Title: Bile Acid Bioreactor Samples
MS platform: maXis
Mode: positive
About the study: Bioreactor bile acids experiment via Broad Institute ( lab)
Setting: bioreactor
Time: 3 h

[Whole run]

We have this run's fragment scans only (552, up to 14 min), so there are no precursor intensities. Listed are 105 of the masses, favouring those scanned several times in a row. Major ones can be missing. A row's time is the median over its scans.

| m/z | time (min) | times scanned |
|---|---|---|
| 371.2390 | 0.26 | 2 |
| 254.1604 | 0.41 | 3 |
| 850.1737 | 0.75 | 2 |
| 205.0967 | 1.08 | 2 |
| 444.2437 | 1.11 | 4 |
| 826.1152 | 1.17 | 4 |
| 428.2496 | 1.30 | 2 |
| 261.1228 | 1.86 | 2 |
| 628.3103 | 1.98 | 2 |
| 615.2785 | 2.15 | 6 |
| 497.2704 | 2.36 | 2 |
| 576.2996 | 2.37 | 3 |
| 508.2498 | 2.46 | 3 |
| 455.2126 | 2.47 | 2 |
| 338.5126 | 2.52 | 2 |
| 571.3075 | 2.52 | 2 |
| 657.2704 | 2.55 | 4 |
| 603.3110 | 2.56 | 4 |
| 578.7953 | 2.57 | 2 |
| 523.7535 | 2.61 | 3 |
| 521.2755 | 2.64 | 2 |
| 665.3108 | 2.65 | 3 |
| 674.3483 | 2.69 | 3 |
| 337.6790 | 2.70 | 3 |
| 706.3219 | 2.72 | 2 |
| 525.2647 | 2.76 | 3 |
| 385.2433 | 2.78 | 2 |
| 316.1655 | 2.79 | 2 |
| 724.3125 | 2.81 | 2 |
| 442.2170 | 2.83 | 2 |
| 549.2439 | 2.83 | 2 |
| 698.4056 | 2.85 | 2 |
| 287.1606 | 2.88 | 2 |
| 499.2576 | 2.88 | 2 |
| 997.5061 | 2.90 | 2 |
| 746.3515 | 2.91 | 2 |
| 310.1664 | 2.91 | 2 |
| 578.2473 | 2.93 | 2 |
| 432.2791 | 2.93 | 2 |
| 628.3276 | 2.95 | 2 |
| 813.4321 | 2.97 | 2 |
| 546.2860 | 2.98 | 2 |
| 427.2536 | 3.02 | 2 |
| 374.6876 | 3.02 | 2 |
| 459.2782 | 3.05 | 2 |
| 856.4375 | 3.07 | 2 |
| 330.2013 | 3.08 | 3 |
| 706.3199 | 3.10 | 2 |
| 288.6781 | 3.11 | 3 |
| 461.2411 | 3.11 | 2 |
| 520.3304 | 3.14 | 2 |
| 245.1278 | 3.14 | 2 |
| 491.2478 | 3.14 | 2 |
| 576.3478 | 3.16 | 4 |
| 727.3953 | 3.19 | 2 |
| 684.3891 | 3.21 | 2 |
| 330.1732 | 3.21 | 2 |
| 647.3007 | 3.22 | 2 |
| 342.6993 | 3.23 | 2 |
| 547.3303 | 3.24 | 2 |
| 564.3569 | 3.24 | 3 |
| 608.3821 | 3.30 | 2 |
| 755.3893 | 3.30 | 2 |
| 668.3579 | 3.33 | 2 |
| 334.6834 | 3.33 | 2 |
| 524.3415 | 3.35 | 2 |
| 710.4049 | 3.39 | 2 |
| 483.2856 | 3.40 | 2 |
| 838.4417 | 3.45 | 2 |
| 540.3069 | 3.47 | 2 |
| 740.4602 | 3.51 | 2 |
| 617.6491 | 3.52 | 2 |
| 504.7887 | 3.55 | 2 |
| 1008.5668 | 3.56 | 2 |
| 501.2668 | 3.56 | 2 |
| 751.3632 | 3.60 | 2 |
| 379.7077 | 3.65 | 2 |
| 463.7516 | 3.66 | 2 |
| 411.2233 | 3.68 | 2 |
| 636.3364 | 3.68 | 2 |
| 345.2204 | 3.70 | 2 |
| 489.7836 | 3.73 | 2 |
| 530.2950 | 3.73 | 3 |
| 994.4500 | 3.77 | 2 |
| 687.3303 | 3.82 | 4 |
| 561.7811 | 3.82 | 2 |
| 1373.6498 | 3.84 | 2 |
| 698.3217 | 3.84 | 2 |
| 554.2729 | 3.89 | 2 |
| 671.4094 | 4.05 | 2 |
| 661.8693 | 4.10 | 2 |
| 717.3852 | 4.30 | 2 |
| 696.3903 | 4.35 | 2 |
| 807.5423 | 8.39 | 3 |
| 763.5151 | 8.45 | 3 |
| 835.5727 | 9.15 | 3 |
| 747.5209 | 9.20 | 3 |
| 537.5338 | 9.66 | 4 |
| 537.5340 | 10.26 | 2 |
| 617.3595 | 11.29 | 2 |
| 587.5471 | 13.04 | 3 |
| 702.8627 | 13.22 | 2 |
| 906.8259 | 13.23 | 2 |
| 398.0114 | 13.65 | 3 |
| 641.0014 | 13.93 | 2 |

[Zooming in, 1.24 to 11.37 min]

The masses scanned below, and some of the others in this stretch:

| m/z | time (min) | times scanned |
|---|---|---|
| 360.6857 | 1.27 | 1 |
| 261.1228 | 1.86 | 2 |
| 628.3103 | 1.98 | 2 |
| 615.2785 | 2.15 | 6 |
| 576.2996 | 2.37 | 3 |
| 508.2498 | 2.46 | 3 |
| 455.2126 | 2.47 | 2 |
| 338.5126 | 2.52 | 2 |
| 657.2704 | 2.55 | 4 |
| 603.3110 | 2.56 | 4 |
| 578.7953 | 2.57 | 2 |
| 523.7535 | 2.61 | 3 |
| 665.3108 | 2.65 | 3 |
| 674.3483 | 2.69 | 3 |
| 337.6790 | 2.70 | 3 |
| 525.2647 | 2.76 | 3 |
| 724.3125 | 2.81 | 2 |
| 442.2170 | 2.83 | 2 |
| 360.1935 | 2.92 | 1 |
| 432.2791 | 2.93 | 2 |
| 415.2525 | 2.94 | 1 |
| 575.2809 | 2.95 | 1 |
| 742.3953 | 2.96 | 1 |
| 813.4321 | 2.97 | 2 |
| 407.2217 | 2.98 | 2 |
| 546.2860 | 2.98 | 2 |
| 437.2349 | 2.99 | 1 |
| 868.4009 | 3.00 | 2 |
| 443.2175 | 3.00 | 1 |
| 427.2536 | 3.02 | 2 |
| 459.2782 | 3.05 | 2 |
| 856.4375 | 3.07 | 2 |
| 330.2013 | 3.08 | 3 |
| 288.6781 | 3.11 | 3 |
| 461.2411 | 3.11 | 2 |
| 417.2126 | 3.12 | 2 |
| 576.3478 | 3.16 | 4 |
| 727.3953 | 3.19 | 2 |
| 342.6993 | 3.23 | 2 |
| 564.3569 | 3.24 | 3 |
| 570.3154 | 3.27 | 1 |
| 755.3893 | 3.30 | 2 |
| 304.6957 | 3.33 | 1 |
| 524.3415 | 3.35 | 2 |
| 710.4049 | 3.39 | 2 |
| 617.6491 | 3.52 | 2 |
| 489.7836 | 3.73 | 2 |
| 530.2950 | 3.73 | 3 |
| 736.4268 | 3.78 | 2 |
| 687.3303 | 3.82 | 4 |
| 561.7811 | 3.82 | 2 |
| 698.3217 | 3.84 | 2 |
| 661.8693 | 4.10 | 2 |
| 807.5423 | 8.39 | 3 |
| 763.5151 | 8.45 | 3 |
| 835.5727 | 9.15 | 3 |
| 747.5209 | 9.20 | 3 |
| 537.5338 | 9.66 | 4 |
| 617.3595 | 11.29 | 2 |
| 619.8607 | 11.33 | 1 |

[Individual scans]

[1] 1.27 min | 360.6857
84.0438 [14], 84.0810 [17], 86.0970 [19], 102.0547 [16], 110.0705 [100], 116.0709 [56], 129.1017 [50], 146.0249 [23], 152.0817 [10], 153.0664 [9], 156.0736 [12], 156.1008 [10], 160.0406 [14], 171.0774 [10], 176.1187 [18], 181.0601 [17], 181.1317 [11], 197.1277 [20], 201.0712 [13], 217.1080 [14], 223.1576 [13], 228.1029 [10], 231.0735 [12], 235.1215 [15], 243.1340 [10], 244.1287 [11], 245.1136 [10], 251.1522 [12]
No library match. No confident formula. Small ions: 116.0709 C5H10NO2+, 102.0547 C4H8NO2+, 86.0970 C5H12N+, 84.0810 C5H10N+.

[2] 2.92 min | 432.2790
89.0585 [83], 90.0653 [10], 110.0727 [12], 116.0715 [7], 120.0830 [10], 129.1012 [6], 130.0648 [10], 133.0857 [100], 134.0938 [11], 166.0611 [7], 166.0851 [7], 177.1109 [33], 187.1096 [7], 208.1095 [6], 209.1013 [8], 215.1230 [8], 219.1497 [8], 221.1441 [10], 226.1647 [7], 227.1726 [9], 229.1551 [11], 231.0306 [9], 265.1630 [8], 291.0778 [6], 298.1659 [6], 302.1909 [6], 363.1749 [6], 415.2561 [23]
Tentative composition C18H42NO10+. A better scan would help confirm this. Estimated probability 0.80.
Fragment ions:
- 415.2561 C18H39O10+ (NH3 lost)
- 209.1013 C8H17O6+
- 187.1096 C13H15O+
- 177.1109 C8H17O4+
- 166.0851 C9H12NO2+
- 133.0857 C6H13O3+
- 130.0648 C9H8N+
- 116.0715 C5H10NO2+
- 89.0585 C4H9O2+

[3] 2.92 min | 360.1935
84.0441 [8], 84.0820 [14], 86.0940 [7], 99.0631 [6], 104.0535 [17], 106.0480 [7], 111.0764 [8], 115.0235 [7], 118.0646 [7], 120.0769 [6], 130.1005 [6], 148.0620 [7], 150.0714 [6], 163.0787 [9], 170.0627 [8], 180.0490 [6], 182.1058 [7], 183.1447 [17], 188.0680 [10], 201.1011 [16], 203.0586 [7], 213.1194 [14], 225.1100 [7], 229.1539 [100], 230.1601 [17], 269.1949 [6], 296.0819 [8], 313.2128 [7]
Ion C16H30N3O4S+, likely [M+H]+ of C16H29N3O4S; structure open. A better scan would help confirm this. Estimated probability 0.86.
Fragment ions:
- 313.2128 C16H29N2O4+ (HNS lost)
- 229.1539 C11H21N2O3+
- 225.1100 C12H17O4+
- 188.0680 C6H10N3O4+
- 180.0490 C9H10NOS+
- 170.0627 C8H12NOS+
- 163.0787 C7H15O2S+
- 148.0620 C5H10NO4+
- 120.0769 C3H10N3O2+
- 118.0646 C8H8N+
- 106.0480 C3H8NO3+
- 104.0535 C4H10NS+
- 84.0820 C5H10N+
- 84.0441 C4H6NO+
Ranked candidates for C16H29N3O4S [M+H]+:
- Met-Pro-Ile, CCC(C)C(NC(=O)C1CCCN1C(=O)C(N)CCSC)C(=O)O, p=0.21
- Met-Pro-Leu, CSCCC(N)C(=O)N1CCCC1C(=O)NC(CC(C)C)C(=O)O, p=0.17
- other, p=0.62

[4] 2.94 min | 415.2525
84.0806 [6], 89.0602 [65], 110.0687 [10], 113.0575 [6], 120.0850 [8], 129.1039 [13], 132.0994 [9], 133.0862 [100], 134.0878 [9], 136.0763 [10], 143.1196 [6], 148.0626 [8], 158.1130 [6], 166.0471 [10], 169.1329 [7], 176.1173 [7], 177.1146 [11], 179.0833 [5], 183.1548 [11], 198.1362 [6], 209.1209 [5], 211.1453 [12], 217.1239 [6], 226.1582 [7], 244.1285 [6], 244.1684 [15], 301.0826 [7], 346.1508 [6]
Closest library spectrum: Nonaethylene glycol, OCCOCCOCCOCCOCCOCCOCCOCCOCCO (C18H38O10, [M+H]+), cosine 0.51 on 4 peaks; too weak to name it. No confident formula. Small ions: 143.1196 C7H15N2O+, 129.1039 C6H13N2O+, 89.0602 C4H9O2+, 84.0806 C5H10N+.

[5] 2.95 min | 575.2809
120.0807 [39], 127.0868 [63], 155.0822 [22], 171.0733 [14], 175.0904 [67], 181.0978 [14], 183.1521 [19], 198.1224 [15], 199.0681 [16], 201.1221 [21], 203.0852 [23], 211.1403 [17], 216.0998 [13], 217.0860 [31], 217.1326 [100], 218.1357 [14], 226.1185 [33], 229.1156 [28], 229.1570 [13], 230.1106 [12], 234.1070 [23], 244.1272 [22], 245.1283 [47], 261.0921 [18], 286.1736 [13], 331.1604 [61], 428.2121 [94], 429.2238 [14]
Ion C27H39N6O8+, likely [M+H]+ of C27H38N6O8; structure open. Estimated probability 0.86.
Fragment ions:
- 429.2238 C21H29N6O4+
- 245.1283 C14H17N2O2+
- 234.1070 C8H16N3O5+
- 226.1185 C10H16N3O3+
- 217.1326 C13H17N2O+
- 217.0860 C13H13O3+
- 211.1403 C6H19N4O4+
- 203.0852 C16H11+
- 201.1221 C9H17N2O3+
- 198.1224 C9H16N3O2+
- 181.0978 C9H13N2O2+
- 155.0822 C7H11N2O2+
- 127.0868 C6H11N2O+
- 120.0807 C8H10N+
Ranked candidates for C27H38N6O8 [M+H]+:
- CC(NC(=O)CNC(=O)C1CCCN1C(=O)C1CCCN1C(=O)C(N)Cc1ccccc1)C(=O)NC(CO)C(=O)O (in silico), p=0.14
- NC(=O)CCC(NC(=O)C1CCCN1C(=O)C1CCCN1C(=O)C(N)Cc1ccccc1)C(=O)NC(CO)C(=O)O, p=0.07
- other, p=0.79

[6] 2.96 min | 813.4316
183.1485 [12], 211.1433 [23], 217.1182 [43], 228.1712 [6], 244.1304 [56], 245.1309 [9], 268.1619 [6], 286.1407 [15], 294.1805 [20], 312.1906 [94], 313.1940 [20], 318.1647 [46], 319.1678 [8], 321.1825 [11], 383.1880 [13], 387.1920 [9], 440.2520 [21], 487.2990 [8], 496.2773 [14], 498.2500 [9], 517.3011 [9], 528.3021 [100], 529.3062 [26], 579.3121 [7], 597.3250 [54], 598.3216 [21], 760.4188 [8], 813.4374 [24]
Ion C36H61N8O13+, likely [M+H]+ of C36H60N8O13; structure open. Estimated probability 0.80.
Fragment ions:
- 813.4374 precursor
- 268.1619 C8H22N5O5+
- 228.1712 C11H22N3O2+
- 183.1485 C10H19N2O+

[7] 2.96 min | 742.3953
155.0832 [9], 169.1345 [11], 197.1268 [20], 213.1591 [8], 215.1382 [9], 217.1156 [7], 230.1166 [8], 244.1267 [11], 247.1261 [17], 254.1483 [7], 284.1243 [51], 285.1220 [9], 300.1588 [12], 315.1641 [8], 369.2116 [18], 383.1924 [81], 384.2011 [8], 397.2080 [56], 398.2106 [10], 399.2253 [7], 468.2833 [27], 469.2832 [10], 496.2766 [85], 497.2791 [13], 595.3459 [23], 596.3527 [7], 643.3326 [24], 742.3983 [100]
Tentatively CCC(C)C(NC(=O)C(CCC(=O)O)NC(=O)CNC(=O)C1CCCN1C(=O)C(N)C(C)C)C(=O)NC(C(=O)NC(CCC(=O)O)C(=O)O)C(C)C or a related isomer (C33H55N7O12, [M+H]+). Estimated probability 0.61.
Fragment ions:
- 742.3983 precursor
- 643.3326 C28H47N6O11+ (C5H9NO lost)
- 247.1261 C10H19N2O5+
- 215.1382 C10H19N2O3+
- 213.1591 C11H21N2O2+
- 169.1345 C9H17N2O+
- 155.0832 C7H11N2O2+

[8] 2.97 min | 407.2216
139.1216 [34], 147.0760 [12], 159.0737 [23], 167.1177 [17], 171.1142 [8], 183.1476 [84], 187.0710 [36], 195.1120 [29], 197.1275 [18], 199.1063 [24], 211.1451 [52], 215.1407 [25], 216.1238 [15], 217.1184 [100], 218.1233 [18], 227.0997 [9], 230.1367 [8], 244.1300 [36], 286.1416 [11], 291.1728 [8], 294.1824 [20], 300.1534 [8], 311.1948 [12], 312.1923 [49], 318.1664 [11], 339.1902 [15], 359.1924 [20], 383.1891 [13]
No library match. No confident formula.

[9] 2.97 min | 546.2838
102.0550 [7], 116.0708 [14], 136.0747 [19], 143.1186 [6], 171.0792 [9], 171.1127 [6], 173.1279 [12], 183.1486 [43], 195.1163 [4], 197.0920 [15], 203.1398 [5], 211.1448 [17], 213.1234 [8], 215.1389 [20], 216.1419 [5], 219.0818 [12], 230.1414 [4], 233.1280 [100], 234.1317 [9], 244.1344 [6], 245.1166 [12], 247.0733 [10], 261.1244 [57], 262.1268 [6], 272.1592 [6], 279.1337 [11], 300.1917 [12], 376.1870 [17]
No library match. No confident formula. Small ions: 116.0708 C5H10NO2+, 102.0550 C4H8NO2+.

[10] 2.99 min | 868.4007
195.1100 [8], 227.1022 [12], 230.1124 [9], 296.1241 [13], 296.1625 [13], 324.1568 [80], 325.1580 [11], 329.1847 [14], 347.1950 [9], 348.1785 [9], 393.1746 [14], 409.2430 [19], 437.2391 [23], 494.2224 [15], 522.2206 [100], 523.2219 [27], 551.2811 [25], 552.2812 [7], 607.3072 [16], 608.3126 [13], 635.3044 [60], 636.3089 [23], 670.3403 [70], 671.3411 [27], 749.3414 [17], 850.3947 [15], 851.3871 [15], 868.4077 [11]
Tentative composition C37H58N9O15+. Estimated probability 0.79.
Fragment ions:
- 868.4077 precursor
- 851.3871 C37H55N8O15+ (NH3 lost)
- 850.3947 C37H56N9O14+ (H2O lost)

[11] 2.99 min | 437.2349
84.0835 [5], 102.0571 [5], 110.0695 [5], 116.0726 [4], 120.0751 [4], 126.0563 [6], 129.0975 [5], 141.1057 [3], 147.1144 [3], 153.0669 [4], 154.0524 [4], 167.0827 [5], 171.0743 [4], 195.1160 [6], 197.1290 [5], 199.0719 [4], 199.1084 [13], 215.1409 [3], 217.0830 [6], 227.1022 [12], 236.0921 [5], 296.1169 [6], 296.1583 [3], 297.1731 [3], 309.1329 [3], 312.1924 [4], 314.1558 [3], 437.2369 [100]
Tentatively Nonaethylene glycol, OCCOCCOCCOCCOCCOCCOCCOCCOCCO (C18H38O10, [M+Na]+). This ion alone may not settle the call. Estimated probability 0.67.

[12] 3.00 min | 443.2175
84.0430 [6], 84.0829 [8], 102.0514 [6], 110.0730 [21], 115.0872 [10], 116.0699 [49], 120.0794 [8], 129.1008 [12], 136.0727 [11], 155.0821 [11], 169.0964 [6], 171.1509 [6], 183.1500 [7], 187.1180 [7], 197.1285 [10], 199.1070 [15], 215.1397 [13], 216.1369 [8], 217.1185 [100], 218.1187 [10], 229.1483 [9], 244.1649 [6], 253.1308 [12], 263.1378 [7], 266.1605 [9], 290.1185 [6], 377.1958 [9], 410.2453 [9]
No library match. Formula candidates: C24H31N2O6+ 0.20. Small ions: 171.1509 C9H19N2O+, 116.0699 C5H10NO2+, 115.0872 C5H11N2O+.

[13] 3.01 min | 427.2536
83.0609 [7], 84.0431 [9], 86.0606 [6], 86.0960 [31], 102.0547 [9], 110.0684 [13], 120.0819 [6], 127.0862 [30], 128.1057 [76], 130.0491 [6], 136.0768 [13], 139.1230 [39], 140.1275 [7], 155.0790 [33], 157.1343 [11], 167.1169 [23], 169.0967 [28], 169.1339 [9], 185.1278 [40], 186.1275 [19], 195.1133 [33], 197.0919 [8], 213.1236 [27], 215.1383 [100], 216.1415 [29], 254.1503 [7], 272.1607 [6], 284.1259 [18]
Ion C20H35N4O6+, likely [M+H]+ of C20H34N4O6; structure open. A better scan would help confirm this. Estimated probability 0.74.
Fragment ions:
- 272.1607 C12H22N3O4+
- 254.1503 C12H20N3O3+
- 215.1383 C10H19N2O3+
- 213.1236 C10H17N2O3+
- 197.0919 C9H13N2O3+
- 195.1133 C10H15N2O2+
- 186.1275 C13H16N+
- 185.1278 C9H17N2O2+
- 169.1339 C9H17N2O+
- 169.0967 C8H13N2O2+
- 167.1169 C9H15N2O+
- 157.1343 C8H17N2O+
- 139.1230 C8H15N2+
- 136.0768 C8H10NO+
- 130.0491 C5H8NO3+
- 127.0862 C6H11N2O+
- 120.0819 C8H10N+
- 102.0547 C4H8NO2+
- 86.0960 C5H12N+
- 86.0606 C4H8NO+
- 83.0609 C4H7N2+

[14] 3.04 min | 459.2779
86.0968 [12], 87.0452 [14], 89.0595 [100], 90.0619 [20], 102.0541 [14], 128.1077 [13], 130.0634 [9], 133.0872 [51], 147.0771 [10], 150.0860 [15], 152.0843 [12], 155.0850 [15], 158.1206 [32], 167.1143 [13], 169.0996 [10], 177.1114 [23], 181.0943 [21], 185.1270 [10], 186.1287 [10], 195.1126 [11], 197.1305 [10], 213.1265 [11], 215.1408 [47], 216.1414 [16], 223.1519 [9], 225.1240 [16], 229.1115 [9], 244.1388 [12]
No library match. No confident formula. Small ions: 102.0541 C4H8NO2+, 89.0595 C4H9O2+, 87.0452 C4H7O2+, 86.0968 C5H12N+.

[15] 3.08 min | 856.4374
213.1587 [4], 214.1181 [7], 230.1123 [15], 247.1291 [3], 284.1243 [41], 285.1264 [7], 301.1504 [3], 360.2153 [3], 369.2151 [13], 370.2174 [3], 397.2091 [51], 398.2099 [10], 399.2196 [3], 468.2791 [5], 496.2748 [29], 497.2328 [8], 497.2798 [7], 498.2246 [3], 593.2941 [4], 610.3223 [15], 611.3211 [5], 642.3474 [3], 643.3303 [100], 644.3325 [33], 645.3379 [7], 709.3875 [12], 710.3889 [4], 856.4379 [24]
Ion C37H62N9O14+, likely [M+H]+ of C37H61N9O14; structure open. Estimated probability 0.84.
Ranked candidates for C37H61N9O14 [M+H]+:
- CCC(C)C(NC(=O)C(CCC(=O)O)NC(=O)CNC(=O)C1CCCN1C(=O)C(NC(=O)C(N)CC(N)=O)C(C)C)C(=O)NC(C(=O)NC(CCC(=O)O)C(=O)O)C(C)C (in silico), p=0.07
- CC(C)CC(NC(=O)C(CCC(=O)O)NC(=O)CNC(=O)C1CCCN1C(=O)C(NC(=O)C(N)CC(N)=O)C(C)C)C(=O)NC(C(=O)NC(CCC(=O)O)C(=O)O)C(C)C (in silico), p=0.04
- other, p=0.89

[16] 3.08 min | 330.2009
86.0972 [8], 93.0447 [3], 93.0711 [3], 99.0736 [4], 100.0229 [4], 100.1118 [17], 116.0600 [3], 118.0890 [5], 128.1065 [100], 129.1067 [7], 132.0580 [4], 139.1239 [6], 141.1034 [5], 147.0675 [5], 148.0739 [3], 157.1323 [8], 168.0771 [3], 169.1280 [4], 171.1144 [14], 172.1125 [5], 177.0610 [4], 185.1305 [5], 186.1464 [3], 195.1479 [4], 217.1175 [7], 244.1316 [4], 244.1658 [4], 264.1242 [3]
Tentative composition C15H28N3O5+. A better scan would help confirm this. Estimated probability 0.62.
Fragment ions:
- 244.1658 C11H22N3O3+ (C4H6O2 lost)
- 217.1175 C9H17N2O4+
- 172.1125 C12H14N+
- 171.1144 C8H15N2O2+
- 157.1323 C8H17N2O+
- 141.1034 C7H13N2O+
- 139.1239 C8H15N2+
- 128.1065 C7H14NO+
- 100.1118 C6H14N+
- 86.0972 C5H12N+

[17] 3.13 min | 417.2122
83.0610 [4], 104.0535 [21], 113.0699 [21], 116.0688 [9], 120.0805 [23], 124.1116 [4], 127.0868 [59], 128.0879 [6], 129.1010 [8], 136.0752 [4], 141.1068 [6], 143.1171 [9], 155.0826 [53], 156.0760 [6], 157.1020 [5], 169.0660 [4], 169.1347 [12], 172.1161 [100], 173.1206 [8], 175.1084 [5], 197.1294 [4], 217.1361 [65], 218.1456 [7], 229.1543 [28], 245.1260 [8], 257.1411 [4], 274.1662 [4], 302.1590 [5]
Ion C21H29N4O5+, likely [M+H]+ of C21H28N4O5; structure open. A better scan would help confirm this. Estimated probability 0.86.
Fragment ions:
- 229.1543 C11H21N2O3+
- 175.1084 C7H15N2O3+
- 169.1347 C9H17N2O+
- 157.1020 C12H13+
- 156.0760 C6H10N3O2+
- 155.0826 C7H11N2O2+
- 143.1171 C7H15N2O+
- 129.1010 C6H13N2O+
- 127.0868 C6H11N2O+
- 124.1116 C8H14N+
- 120.0805 C8H10N+
- 113.0699 C5H9N2O+
Ranked candidates for C21H28N4O5 [M+H]+:
- NCC(=O)N1CCCC1C(=O)NC(Cc1ccccc1)C(=O)N1CCCC1C(=O)O (in silico), p=0.15
- other, p=0.85

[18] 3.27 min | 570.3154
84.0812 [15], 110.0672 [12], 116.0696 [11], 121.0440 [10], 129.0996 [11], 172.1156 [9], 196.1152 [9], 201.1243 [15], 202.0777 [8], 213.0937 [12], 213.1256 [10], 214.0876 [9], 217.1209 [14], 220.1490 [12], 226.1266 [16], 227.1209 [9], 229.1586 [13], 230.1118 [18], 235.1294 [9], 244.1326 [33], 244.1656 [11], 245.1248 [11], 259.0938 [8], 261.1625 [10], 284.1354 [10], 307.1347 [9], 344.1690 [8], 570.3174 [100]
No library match. No confident formula. Small ions: 116.0696 C5H10NO2+, 84.0812 C5H10N+.

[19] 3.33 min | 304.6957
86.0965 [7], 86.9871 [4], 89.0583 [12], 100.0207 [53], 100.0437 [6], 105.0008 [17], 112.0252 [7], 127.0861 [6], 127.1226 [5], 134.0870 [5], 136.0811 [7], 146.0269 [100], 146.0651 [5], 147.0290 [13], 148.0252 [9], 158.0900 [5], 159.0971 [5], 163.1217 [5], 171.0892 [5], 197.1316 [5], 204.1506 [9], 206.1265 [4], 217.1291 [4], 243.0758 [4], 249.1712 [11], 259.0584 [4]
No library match. No confident formula. Small ions: 89.0583 C4H9O2+, 86.0965 C5H12N+.

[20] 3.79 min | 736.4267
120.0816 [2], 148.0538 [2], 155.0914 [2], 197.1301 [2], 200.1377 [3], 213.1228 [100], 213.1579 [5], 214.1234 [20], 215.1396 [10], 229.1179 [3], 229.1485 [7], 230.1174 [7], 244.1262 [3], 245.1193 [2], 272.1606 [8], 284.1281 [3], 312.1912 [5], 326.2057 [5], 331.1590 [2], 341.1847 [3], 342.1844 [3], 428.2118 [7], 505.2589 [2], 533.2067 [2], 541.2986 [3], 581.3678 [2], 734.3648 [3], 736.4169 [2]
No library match. No confident formula.

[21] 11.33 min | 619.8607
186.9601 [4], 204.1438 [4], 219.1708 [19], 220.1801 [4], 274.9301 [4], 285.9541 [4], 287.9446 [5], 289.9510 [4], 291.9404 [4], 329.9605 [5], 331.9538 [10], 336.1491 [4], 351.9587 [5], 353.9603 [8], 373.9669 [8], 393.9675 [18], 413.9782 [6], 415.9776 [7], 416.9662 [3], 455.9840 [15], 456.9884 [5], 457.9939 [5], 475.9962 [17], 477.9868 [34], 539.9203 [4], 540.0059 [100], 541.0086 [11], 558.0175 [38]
Reads as inorganic or metal-containing ion. Estimated probability 0.80.

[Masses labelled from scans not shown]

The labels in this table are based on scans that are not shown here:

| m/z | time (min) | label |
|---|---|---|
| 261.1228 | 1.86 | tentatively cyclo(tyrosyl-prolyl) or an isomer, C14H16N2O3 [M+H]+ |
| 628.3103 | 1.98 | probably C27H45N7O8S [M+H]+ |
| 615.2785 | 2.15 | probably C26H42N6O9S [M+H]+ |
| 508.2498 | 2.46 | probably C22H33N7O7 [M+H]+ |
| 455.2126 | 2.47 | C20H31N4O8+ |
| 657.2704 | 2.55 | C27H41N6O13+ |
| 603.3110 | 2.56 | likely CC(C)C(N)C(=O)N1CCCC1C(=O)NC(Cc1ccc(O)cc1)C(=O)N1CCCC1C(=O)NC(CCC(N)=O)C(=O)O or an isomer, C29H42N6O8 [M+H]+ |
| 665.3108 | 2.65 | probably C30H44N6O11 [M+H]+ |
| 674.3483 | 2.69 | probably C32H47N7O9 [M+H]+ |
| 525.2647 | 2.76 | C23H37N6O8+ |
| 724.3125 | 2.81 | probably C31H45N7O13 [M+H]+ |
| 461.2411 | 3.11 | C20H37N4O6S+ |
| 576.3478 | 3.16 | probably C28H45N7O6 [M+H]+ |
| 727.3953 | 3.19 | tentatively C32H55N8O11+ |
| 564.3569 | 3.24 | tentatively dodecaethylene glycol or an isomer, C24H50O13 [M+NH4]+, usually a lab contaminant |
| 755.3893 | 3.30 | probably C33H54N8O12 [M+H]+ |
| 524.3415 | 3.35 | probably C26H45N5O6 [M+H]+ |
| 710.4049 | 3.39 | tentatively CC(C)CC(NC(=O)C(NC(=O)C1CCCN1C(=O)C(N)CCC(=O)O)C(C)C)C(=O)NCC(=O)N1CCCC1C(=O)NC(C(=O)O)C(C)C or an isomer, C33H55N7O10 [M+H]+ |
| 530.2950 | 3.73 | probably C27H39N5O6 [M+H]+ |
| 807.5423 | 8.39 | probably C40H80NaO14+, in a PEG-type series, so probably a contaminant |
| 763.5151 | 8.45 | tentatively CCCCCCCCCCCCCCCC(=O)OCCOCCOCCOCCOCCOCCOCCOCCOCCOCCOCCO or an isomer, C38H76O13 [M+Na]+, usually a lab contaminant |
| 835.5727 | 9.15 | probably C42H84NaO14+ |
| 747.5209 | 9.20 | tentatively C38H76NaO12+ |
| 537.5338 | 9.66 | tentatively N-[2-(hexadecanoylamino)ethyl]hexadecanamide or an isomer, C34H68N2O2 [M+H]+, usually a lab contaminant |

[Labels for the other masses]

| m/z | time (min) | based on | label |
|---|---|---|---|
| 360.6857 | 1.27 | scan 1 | unknown |
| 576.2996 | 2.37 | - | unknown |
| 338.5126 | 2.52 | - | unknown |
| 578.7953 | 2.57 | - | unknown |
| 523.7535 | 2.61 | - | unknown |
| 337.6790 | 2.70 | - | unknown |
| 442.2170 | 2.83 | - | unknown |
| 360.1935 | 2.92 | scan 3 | probably C16H29N3O4S [M+H]+ |
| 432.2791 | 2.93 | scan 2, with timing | probably [M+NH4]+ of the molecule that gives 437.2349 (tentatively Nonaethylene glycol), usually a lab contaminant |
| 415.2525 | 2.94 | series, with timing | probably [M+H]+ of the molecule that gives 437.2349 (tentatively Nonaethylene glycol), usually a lab contaminant |
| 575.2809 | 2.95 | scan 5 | probably C27H38N6O8 [M+H]+ |
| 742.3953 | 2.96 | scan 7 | tentatively CCC(C)C(NC(=O)C(CCC(=O)O)NC(=O)CNC(=O)C1CCCN1C(=O)C(N)C(C)C)C(=O)NC(C(=O)NC(CCC(=O)O)C(=O)O)C(C)C or an isomer, C33H55N7O12 [M+H]+ |
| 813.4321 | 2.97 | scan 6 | probably C36H60N8O13 [M+H]+ |
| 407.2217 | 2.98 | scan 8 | unknown |
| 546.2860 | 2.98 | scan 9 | unknown |
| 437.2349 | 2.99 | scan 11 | tentatively Nonaethylene glycol, C18H38O10 [M+Na]+, usually a lab contaminant |
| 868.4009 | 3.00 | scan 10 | tentatively C37H58N9O15+ |
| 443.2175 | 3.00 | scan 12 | unknown |
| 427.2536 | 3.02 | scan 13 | probably C20H34N4O6 [M+H]+ |
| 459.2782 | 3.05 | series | likely an ethoxylated polymer, in a series with steps of C2H4O |
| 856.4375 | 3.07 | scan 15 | probably C37H61N9O14 [M+H]+ |
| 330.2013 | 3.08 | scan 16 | tentatively C15H28N3O5+ |
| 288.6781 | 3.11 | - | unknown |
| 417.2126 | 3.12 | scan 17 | probably C21H28N4O5 [M+H]+ |
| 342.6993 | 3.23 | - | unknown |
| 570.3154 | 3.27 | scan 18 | unknown |
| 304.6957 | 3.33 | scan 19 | unknown |
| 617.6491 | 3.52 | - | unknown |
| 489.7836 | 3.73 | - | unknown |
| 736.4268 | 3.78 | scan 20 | unknown |
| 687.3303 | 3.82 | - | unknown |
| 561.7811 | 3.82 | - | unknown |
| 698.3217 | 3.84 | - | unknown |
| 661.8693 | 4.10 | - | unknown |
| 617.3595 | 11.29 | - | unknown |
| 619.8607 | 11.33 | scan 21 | probably an inorganic or metal-containing ion |

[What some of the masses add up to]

- At 2.99 min, 3 masses probably come from one molecule, tentatively Nonaethylene glycol (C18H38O10), usually a lab contaminant: 437.2349 [M+Na]+, 415.2525 [M+H]+ and 432.2791 [M+NH4]+.